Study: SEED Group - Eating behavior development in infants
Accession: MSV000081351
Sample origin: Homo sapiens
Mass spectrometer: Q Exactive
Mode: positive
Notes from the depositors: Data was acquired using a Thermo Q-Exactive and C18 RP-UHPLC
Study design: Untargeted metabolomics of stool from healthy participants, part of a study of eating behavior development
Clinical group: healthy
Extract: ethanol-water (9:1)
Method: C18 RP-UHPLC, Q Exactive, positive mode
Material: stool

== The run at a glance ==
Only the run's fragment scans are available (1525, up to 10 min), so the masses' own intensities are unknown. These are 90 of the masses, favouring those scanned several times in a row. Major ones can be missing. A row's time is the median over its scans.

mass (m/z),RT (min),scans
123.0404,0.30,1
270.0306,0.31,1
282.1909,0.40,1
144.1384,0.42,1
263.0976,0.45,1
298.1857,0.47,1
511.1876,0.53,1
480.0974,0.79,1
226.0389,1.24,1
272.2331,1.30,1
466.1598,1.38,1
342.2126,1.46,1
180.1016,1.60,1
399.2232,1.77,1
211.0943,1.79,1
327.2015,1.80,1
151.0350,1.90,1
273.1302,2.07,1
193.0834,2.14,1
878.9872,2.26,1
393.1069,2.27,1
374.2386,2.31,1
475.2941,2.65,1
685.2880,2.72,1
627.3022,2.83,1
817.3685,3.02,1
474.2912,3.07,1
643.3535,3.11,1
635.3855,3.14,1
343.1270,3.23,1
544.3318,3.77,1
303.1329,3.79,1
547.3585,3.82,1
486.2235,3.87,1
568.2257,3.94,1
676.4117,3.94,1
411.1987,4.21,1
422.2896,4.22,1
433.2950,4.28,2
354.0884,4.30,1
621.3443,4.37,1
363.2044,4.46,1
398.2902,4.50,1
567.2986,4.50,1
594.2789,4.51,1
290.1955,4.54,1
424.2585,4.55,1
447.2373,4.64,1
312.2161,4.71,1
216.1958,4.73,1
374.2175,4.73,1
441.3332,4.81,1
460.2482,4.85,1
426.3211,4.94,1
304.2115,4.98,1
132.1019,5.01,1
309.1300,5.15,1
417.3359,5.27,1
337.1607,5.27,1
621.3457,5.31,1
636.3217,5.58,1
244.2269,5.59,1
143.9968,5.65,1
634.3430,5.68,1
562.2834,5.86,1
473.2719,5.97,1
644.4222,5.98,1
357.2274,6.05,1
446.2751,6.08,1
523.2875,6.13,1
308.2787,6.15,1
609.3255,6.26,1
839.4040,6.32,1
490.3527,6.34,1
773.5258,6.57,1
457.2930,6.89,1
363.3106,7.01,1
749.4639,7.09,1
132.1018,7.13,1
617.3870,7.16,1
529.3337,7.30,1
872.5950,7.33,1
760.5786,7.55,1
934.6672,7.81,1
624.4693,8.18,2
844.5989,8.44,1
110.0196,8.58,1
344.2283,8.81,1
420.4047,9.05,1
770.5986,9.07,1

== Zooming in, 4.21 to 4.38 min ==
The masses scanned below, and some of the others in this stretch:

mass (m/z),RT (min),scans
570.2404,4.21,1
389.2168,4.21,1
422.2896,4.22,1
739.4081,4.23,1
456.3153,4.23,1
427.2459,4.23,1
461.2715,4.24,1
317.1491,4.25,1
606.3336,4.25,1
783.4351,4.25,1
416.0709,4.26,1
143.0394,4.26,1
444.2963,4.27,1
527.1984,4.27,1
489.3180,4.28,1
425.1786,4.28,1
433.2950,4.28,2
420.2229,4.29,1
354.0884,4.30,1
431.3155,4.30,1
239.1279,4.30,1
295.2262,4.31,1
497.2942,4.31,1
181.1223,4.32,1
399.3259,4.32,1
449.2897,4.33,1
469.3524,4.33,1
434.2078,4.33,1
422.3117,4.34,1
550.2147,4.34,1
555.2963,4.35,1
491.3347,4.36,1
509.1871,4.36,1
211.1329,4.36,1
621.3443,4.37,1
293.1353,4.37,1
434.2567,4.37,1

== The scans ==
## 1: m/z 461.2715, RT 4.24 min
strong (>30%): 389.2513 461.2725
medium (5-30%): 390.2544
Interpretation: Likely formula C21H42O9 ([M+Na]+, ion C21H42NaO9+). A better scan would help confirm this. (p = 0.85).
Structure candidates for C21H42O9 [M+Na]+, most likely first: 31% CCCCCCOCCOCCOCCOCCOCCOCCOCCC(=O)O; 14% CC(O)COC(C)COC(C)COC(C)COC(C)COC(C)COCCC(=O)O; 55% other
Peak assignments: 461.2725: C21H42NaO9+ (precursor); 389.2513: C18H38NaO7+

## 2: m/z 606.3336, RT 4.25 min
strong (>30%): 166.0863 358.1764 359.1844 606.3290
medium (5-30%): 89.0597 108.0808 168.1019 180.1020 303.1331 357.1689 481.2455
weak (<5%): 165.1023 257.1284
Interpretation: Fragments with one fitting formula: 108.0808 C7H10N+, 89.0597 C4H9O2+. Formula: undetermined. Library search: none.

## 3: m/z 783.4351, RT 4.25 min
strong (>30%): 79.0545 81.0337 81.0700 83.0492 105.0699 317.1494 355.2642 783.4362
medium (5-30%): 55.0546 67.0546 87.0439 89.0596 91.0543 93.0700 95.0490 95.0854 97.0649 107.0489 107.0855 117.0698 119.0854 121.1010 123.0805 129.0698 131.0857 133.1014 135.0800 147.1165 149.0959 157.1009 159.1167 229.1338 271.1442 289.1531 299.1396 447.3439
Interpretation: Likely formula C35H68O17 ([M+Na]+, ion C35H68NaO17+). Another ion of the same compound would help confirm this. (p = 0.82).
Peak assignments: 783.4362: C35H68NaO17+ (precursor); 447.3439: C26H48NaO4+; 355.2642: C24H35O2+; 159.1167: C12H15+; 157.1009: C12H13+; 149.0959: C10H13O+; 147.1165: C11H15+; 135.0800: C9H11O+; 131.0857: C10H11+; 129.0698: C10H9+; 123.0805: C8H11O+; 119.0854: C9H11+; 117.0698: C9H9+; 107.0855: C8H11+; 107.0489: C7H7O+; 105.0699: C8H9+; 97.0649: C6H9O+; 95.0854: C7H11+; 95.0490: C6H7O+; 93.0700: C7H9+; 91.0543: C7H7+; 89.0596: C4H9O2+; 87.0439: C4H7O2+; 83.0492: C5H7O+; 81.0700: C6H9+; 81.0337: C5H5O+; 79.0545: C6H7+; 67.0546: C5H7+; 55.0546: C4H7+

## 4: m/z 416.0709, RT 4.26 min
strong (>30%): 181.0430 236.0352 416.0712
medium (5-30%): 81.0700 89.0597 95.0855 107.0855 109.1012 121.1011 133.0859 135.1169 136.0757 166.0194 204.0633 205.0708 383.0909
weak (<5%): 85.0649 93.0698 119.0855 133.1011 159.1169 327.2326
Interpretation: Fragments with one fitting formula: 136.0757 C8H10NO+, 135.1169 C10H15+, 109.1012 C8H13+, 107.0855 C8H11+, 95.0855 C7H11+, 89.0597 C4H9O2+, 81.0700 C6H9+. Candidate ion formulas, none certain: C16H16F2N3O6S+ 0.12. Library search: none.

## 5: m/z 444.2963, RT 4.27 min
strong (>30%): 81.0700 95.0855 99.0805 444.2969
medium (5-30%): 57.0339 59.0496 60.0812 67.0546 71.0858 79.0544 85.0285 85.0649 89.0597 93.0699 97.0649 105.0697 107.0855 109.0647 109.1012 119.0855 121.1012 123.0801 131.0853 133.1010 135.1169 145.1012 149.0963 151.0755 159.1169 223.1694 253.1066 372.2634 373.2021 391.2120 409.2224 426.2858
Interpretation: Tentative composition C23H42NO7+. A better scan would help confirm this. (p = 0.71).
Peak assignments: 444.2969: C23H42NO7+ (precursor); 426.2858: C23H40NO6+; 223.1694: C14H23O2+; 159.1169: C12H15+; 151.0755: C9H11O2+; 149.0963: C10H13O+; 145.1012: C11H13+; 135.1169: C10H15+; 131.0853: C10H11+; 123.0801: C8H11O+; 119.0855: C9H11+; 109.1012: C8H13+; 109.0647: C7H9O+; 107.0855: C8H11+; 105.0697: C8H9+; 99.0805: C6H11O+; 97.0649: C6H9O+; 95.0855: C7H11+; 93.0699: C7H9+; 89.0597: C4H9O2+; 85.0649: C5H9O+; 85.0285: C4H5O2+; 81.0700: C6H9+; 79.0544: C6H7+; 71.0858: C5H11+; 67.0546: C5H7+; 60.0812: C3H10N+; 59.0496: C3H7O+; 57.0339: C3H5O+

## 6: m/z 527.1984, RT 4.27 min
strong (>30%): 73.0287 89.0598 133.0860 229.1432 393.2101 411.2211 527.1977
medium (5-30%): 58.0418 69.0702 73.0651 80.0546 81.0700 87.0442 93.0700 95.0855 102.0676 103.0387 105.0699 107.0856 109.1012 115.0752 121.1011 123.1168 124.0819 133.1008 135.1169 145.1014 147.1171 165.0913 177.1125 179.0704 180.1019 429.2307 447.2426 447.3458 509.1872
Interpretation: Mass differences fit H2O to 509.1872, SO3 to 447.2426. Fragments with one fitting formula: 147.1171 C11H15+, 145.1014 C11H13+, 135.1169 C10H15+, 123.1168 C9H15+, 109.1012 C8H13+, 107.0856 C8H11+, 105.0699 C8H9+, 103.0387 C4H7O3+, 95.0855 C7H11+, 93.0700 C7H9+, 89.0598 C4H9O2+, 87.0442 C4H7O2+, 81.0700 C6H9+, 73.0651 C4H9O+, 73.0287 C3H5O2+, 69.0702 C5H9+. Formula: undetermined. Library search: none.

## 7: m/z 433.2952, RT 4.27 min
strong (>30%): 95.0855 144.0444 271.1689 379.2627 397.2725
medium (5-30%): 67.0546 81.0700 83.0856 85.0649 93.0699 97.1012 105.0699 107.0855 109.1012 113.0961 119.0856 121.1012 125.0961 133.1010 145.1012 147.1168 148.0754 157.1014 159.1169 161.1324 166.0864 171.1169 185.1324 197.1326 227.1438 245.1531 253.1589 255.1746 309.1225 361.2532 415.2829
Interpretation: Ion formula C26H41O5+; adduct and structure open. (p = 0.99).
Peak assignments: 415.2829: C26H39O4+; 397.2725: C26H37O3+; 379.2627: C26H35O2+; 361.2532: C26H33O+; 271.1689: C18H23O2+; 255.1746: C18H23O+; 245.1531: C16H21O2+; 227.1438: C16H19O+; 197.1326: C15H17+; 185.1324: C14H17+; 171.1169: C13H15+; 161.1324: C12H17+; 159.1169: C12H15+; 157.1014: C12H13+; 147.1168: C11H15+; 145.1012: C11H13+; 125.0961: C8H13O+; 119.0856: C9H11+; 113.0961: C7H13O+; 109.1012: C8H13+; 107.0855: C8H11+; 105.0699: C8H9+; 97.1012: C7H13+; 95.0855: C7H11+; 93.0699: C7H9+; 85.0649: C5H9O+; 83.0856: C6H11+; 81.0700: C6H9+; 67.0546: C5H7+

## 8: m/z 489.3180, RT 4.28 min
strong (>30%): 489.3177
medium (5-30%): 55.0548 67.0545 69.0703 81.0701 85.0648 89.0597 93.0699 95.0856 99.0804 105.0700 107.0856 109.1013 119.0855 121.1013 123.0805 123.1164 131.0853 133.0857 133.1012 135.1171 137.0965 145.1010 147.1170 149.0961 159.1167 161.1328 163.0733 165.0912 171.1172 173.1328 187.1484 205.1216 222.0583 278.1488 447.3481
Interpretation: Likely formula C27H46O6 ([M+Na]+, ion C27H46NaO6+). (p = 0.75).
Peak assignments: 489.3177: C27H46NaO6+ (precursor); 205.1216: C13H17O2+; 187.1484: C14H19+; 173.1328: C13H17+; 171.1172: C13H15+; 165.0912: C10H13O2+; 163.0733: C8H12NaO2+; 161.1328: C12H17+; 159.1167: C12H15+; 149.0961: C10H13O+; 147.1170: C11H15+; 145.1010: C11H13+; 137.0965: C9H13O+; 135.1171: C10H15+; 131.0853: C10H11+; 123.1164: C9H15+; 123.0805: C8H11O+; 119.0855: C9H11+; 109.1013: C8H13+; 107.0856: C8H11+; 105.0700: C8H9+; 99.0804: C6H11O+; 95.0856: C7H11+; 93.0699: C7H9+; 85.0648: C5H9O+; 81.0701: C6H9+; 69.0703: C5H9+; 67.0545: C5H7+; 55.0548: C4H7+

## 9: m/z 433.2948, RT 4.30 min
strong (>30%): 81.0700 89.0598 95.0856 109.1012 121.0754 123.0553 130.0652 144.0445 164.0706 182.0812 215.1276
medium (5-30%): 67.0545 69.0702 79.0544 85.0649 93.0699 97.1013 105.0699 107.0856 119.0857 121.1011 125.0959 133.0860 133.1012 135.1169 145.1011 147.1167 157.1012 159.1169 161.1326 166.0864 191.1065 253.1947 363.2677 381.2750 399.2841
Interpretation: Tentative composition C26H41O5+. (p = 0.73).
Peak assignments: 253.1947: C19H25+; 215.1276: C11H19O4+; 191.1065: C12H15O2+; 161.1326: C12H17+; 159.1169: C12H15+; 157.1012: C12H13+; 147.1167: C11H15+; 145.1011: C11H13+; 135.1169: C10H15+; 125.0959: C8H13O+; 119.0857: C9H11+; 109.1012: C8H13+; 107.0856: C8H11+; 105.0699: C8H9+; 97.1013: C7H13+; 95.0856: C7H11+; 93.0699: C7H9+; 85.0649: C5H9O+; 81.0700: C6H9+; 79.0544: C6H7+; 69.0702: C5H9+; 67.0545: C5H7+

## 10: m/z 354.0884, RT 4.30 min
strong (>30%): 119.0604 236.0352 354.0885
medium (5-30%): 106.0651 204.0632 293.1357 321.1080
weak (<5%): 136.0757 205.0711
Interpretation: Likely Cc1c(OCC(F)(F)F)ccnc1CSc1nc2ccccc2[nH]1 (C16H14F3N3OS, [M+H]+). (p = 0.81). Likely class: Benzimidazoles.
Structure candidates for C16H14F3N3OS [M+H]+, most likely first: 81% Cc1c(OCC(F)(F)F)ccnc1CSc1nc2ccccc2[nH]1; 19% other
Peak assignments: 354.0885: C16H15F3N3OS+ (precursor); 321.1080: C16H14F3N3O+•; 204.0632: C9H9F3NO+ (piece *Cc1nccc(OCC(F)(F)F)c1C); 136.0757: C8H10NO+; 119.0604: C7H7N2+ (piece *c1nc2ccccc2[nH]1); 106.0651: C7H8N+

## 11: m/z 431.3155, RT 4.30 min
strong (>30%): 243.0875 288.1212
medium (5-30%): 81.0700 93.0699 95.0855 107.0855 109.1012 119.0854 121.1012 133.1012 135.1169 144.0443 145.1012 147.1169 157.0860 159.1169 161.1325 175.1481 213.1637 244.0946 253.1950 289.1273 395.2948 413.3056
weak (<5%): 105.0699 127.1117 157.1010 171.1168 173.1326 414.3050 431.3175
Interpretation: Ion formula C27H43O4+; adduct and structure open. Some main peaks are unassigned, so the spectrum may be mixed.

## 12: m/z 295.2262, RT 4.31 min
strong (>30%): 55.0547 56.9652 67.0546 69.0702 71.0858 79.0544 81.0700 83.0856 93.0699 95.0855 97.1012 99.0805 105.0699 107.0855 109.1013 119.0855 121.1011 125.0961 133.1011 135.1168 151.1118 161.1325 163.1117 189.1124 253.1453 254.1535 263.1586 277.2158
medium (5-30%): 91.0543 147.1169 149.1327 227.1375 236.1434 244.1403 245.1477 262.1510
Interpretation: Likely formula C18H30O3 ([M+H]+, ion C18H31O3+). (p = 0.93). Likely class: Fatty Acyls.
Peak assignments: 277.2158: C18H29O2+; 163.1117: C11H15O+; 161.1325: C12H17+; 151.1118: C10H15O+; 149.1327: C11H17+; 147.1169: C11H15+; 135.1168: C10H15+; 125.0961: C8H13O+; 119.0855: C9H11+; 109.1013: C8H13+; 107.0855: C8H11+; 105.0699: C8H9+; 99.0805: C6H11O+; 97.1012: C7H13+; 95.0855: C7H11+; 93.0699: C7H9+; 91.0543: C7H7+; 83.0856: C6H11+; 81.0700: C6H9+; 79.0544: C6H7+; 71.0858: C5H11+; 69.0702: C5H9+; 67.0546: C5H7+; 55.0547: C4H7+

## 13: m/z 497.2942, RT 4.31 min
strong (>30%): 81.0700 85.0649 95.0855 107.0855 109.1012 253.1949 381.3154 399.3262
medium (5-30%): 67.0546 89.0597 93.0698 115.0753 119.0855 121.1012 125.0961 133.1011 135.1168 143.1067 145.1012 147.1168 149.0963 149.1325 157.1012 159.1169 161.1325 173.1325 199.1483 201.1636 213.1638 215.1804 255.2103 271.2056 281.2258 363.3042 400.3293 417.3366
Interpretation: Ion formula C27H45O6S+; adduct and structure open. (p = 0.95).
Peak assignments: 417.3366: C27H45O3+; 399.3262: C27H43O2+; 281.2258: C21H29+; 271.2056: C19H27O+; 255.2103: C19H27+; 253.1949: C19H25+; 215.1804: C16H23+; 213.1638: C16H21+; 201.1636: C15H21+; 199.1483: C15H19+; 173.1325: C13H17+; 161.1325: C12H17+; 159.1169: C12H15+; 157.1012: C12H13+; 149.1325: C11H17+; 149.0963: C10H13O+; 147.1168: C11H15+; 145.1012: C11H13+; 143.1067: C8H15O2+; 135.1168: C10H15+; 125.0961: C8H13O+; 119.0855: C9H11+; 115.0753: C6H11O2+; 109.1012: C8H13+; 107.0855: C8H11+; 95.0855: C7H11+; 93.0698: C7H9+; 85.0649: C5H9O+; 81.0700: C6H9+; 67.0546: C5H7+

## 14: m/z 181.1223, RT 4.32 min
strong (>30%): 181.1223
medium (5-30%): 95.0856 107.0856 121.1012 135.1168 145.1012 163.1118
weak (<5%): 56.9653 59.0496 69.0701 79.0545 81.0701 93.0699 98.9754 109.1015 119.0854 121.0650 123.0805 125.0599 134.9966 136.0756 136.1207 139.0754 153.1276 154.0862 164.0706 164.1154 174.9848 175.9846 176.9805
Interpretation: Likely Dihydroactinidiolide, CC1(C)CCCC2(C)OC(=O)C=C12 (C11H16O2, [M+H]+). (p = 0.82).
Structure candidates for C11H16O2 [M+H]+, most likely first: 82% Dihydroactinidiolide, CC1(C)CCCC2(C)OC(=O)C=C12; 18% other
Peak assignments: 181.1223: C11H17O2+ (precursor); 163.1118: C11H15O+; 153.1276: C10H17O+; 145.1012: C11H13+; 139.0754: C8H11O2+; 135.1168: C10H15+; 125.0599: C7H9O2+; 123.0805: C8H11O+; 121.0650: C8H9O+; 119.0854: C9H11+; 109.1015: C8H13+; 107.0856: C8H11+; 95.0856: C7H11+; 93.0699: C7H9+; 81.0701: C6H9+; 79.0545: C6H7+; 69.0701: C5H9+; 59.0496: C3H7O+

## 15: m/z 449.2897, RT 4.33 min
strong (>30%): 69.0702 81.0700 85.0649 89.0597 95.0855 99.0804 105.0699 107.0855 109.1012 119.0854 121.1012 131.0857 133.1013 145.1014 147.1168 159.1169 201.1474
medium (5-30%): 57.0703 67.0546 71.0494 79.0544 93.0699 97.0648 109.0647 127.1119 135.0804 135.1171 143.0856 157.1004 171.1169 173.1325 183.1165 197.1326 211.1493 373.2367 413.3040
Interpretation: Ion formula C26H41O6+; adduct and structure open. (p = 1.00).
Peak assignments: 373.2367: C23H33O4+; 197.1326: C15H17+; 183.1165: C14H15+; 173.1325: C13H17+; 171.1169: C13H15+; 159.1169: C12H15+; 157.1004: C12H13+; 147.1168: C11H15+; 145.1014: C11H13+; 143.0856: C11H11+; 135.1171: C10H15+; 135.0804: C9H11O+; 131.0857: C10H11+; 127.1119: C8H15O+; 119.0854: C9H11+; 109.1012: C8H13+; 109.0647: C7H9O+; 107.0855: C8H11+; 105.0699: C8H9+; 99.0804: C6H11O+; 97.0648: C6H9O+; 95.0855: C7H11+; 93.0699: C7H9+; 85.0649: C5H9O+; 81.0700: C6H9+; 79.0544: C6H7+; 71.0494: C4H7O+; 69.0702: C5H9+; 67.0546: C5H7+; 57.0703: C4H9+

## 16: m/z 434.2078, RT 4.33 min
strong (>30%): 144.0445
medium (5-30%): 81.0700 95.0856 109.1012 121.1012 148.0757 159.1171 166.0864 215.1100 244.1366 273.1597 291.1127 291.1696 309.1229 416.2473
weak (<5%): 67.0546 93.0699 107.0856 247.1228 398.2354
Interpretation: Likely formula C25H27N3O4 ([M+H]+, ion C25H28N3O4+). (p = 0.74).
Peak assignments: 309.1229: C18H17N2O3+; 291.1696: C16H23N2O3+; 291.1127: C18H15N2O2+; 273.1597: C16H21N2O2+; 247.1228: C17H15N2+; 166.0864: C9H12NO2+; 159.1171: C12H15+; 148.0757: C9H10NO+; 144.0445: C9H6NO+; 109.1012: C8H13+; 107.0856: C8H11+; 95.0856: C7H11+; 93.0699: C7H9+; 81.0700: C6H9+; 67.0546: C5H7+

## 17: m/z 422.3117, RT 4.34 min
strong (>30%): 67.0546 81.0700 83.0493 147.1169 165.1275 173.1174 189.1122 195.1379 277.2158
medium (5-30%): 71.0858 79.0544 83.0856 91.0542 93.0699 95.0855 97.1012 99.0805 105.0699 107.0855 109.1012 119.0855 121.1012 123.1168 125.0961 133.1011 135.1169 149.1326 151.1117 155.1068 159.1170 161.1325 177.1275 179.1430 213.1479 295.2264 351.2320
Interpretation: Likely the lipid MG 18:1;O3 (C21H40O7, [M+NH4]+). (p = 0.82).
Peak assignments: 295.2264: C18H31O3+; 277.2158: C18H29O2+; 213.1479: C12H21O3+; 195.1379: C12H19O2+; 189.1122: C9H17O4+; 179.1430: C12H19O+; 177.1275: C12H17O+; 173.1174: C9H17O3+; 165.1275: C11H17O+; 161.1325: C12H17+; 159.1170: C12H15+; 155.1068: C9H15O2+; 151.1117: C10H15O+; 149.1326: C11H17+; 147.1169: C11H15+; 135.1169: C10H15+; 125.0961: C8H13O+; 123.1168: C9H15+; 119.0855: C9H11+; 109.1012: C8H13+; 107.0855: C8H11+; 105.0699: C8H9+; 99.0805: C6H11O+; 97.1012: C7H13+; 95.0855: C7H11+; 93.0699: C7H9+; 91.0542: C7H7+; 83.0856: C6H11+; 83.0493: C5H7O+; 81.0700: C6H9+; 79.0544: C6H7+; 71.0858: C5H11+; 67.0546: C5H7+

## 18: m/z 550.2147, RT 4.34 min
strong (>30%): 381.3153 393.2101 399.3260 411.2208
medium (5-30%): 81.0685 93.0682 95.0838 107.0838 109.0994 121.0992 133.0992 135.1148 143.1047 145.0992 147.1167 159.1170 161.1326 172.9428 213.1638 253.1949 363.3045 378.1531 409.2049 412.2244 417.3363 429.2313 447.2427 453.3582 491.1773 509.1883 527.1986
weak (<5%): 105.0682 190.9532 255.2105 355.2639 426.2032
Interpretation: Fragments with one fitting formula: 161.1326 C12H17+, 159.1170 C12H15+, 147.1167 C11H15+. Formula: undetermined. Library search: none.

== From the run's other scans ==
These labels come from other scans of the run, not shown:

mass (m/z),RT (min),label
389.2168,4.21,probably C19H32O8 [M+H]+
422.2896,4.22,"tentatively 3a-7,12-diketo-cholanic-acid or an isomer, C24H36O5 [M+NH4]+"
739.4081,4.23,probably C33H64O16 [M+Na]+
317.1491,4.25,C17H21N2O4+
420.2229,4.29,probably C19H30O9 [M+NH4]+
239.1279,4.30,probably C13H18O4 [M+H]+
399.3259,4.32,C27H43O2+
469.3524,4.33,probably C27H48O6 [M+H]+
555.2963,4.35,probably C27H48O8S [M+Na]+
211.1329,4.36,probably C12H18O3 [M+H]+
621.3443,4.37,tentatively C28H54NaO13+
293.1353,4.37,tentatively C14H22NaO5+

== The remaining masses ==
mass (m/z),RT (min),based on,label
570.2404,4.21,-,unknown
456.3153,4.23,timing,probably [M+NH4]+ of the molecule that gives 461.2715 (C21H42O9)
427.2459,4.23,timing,"probably [M+Na]+ of the molecule that gives 422.2896 (tentatively 3a-7,12-diketo-cholanic-acid or an isomer)"
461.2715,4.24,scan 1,probably C21H42O9 [M+Na]+
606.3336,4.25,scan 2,unknown
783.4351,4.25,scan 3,probably C35H68O17 [M+Na]+
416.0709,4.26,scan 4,unknown
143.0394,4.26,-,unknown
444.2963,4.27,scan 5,tentatively C23H42NO7+
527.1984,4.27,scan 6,unknown
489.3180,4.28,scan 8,probably C27H46O6 [M+Na]+
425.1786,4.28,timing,probably [M+Na]+ of the molecule that gives 420.2229 (C19H30O9)
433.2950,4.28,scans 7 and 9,C26H41O5+
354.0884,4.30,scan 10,"likely Cc1c(OCC(F)(F)F)ccnc1CSc1nc2ccccc2[nH]1, C16H14F3N3OS [M+H]+"
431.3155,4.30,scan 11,probably C27H43O4+ (the spectrum may be mixed)
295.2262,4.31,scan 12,probably C18H30O3 [M+H]+
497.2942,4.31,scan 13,C27H45O6S+
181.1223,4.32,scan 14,"likely Dihydroactinidiolide, C11H16O2 [M+H]+"
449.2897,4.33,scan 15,C26H41O6+
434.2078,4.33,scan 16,probably C25H27N3O4 [M+H]+
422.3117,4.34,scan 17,"likely MG 18:1;O3, C21H40O7 [M+NH4]+"
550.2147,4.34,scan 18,unknown
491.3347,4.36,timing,probably [M+Na]+ of the molecule that gives 469.3524 (C27H48O6)
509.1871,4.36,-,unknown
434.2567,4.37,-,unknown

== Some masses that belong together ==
- At 4.22 min, 2 masses probably come from one molecule, tentatively 3a-7,12-diketo-cholanic-acid or an isomer (C24H36O5): 422.2896 [M+NH4]+ and 427.2459 [M+Na]+.
- At 4.24 min, 2 masses probably come from one molecule, C21H42O9: 461.2715 [M+Na]+ and 456.3153 [M+NH4]+.
- At 4.29 min, 2 masses probably come from one molecule, C19H30O9: 420.2229 [M+NH4]+ and 425.1786 [M+Na]+.
- At 4.33 min, 2 masses probably come from one molecule, C27H48O6: 469.3524 [M+H]+ and 491.3347 [M+Na]+.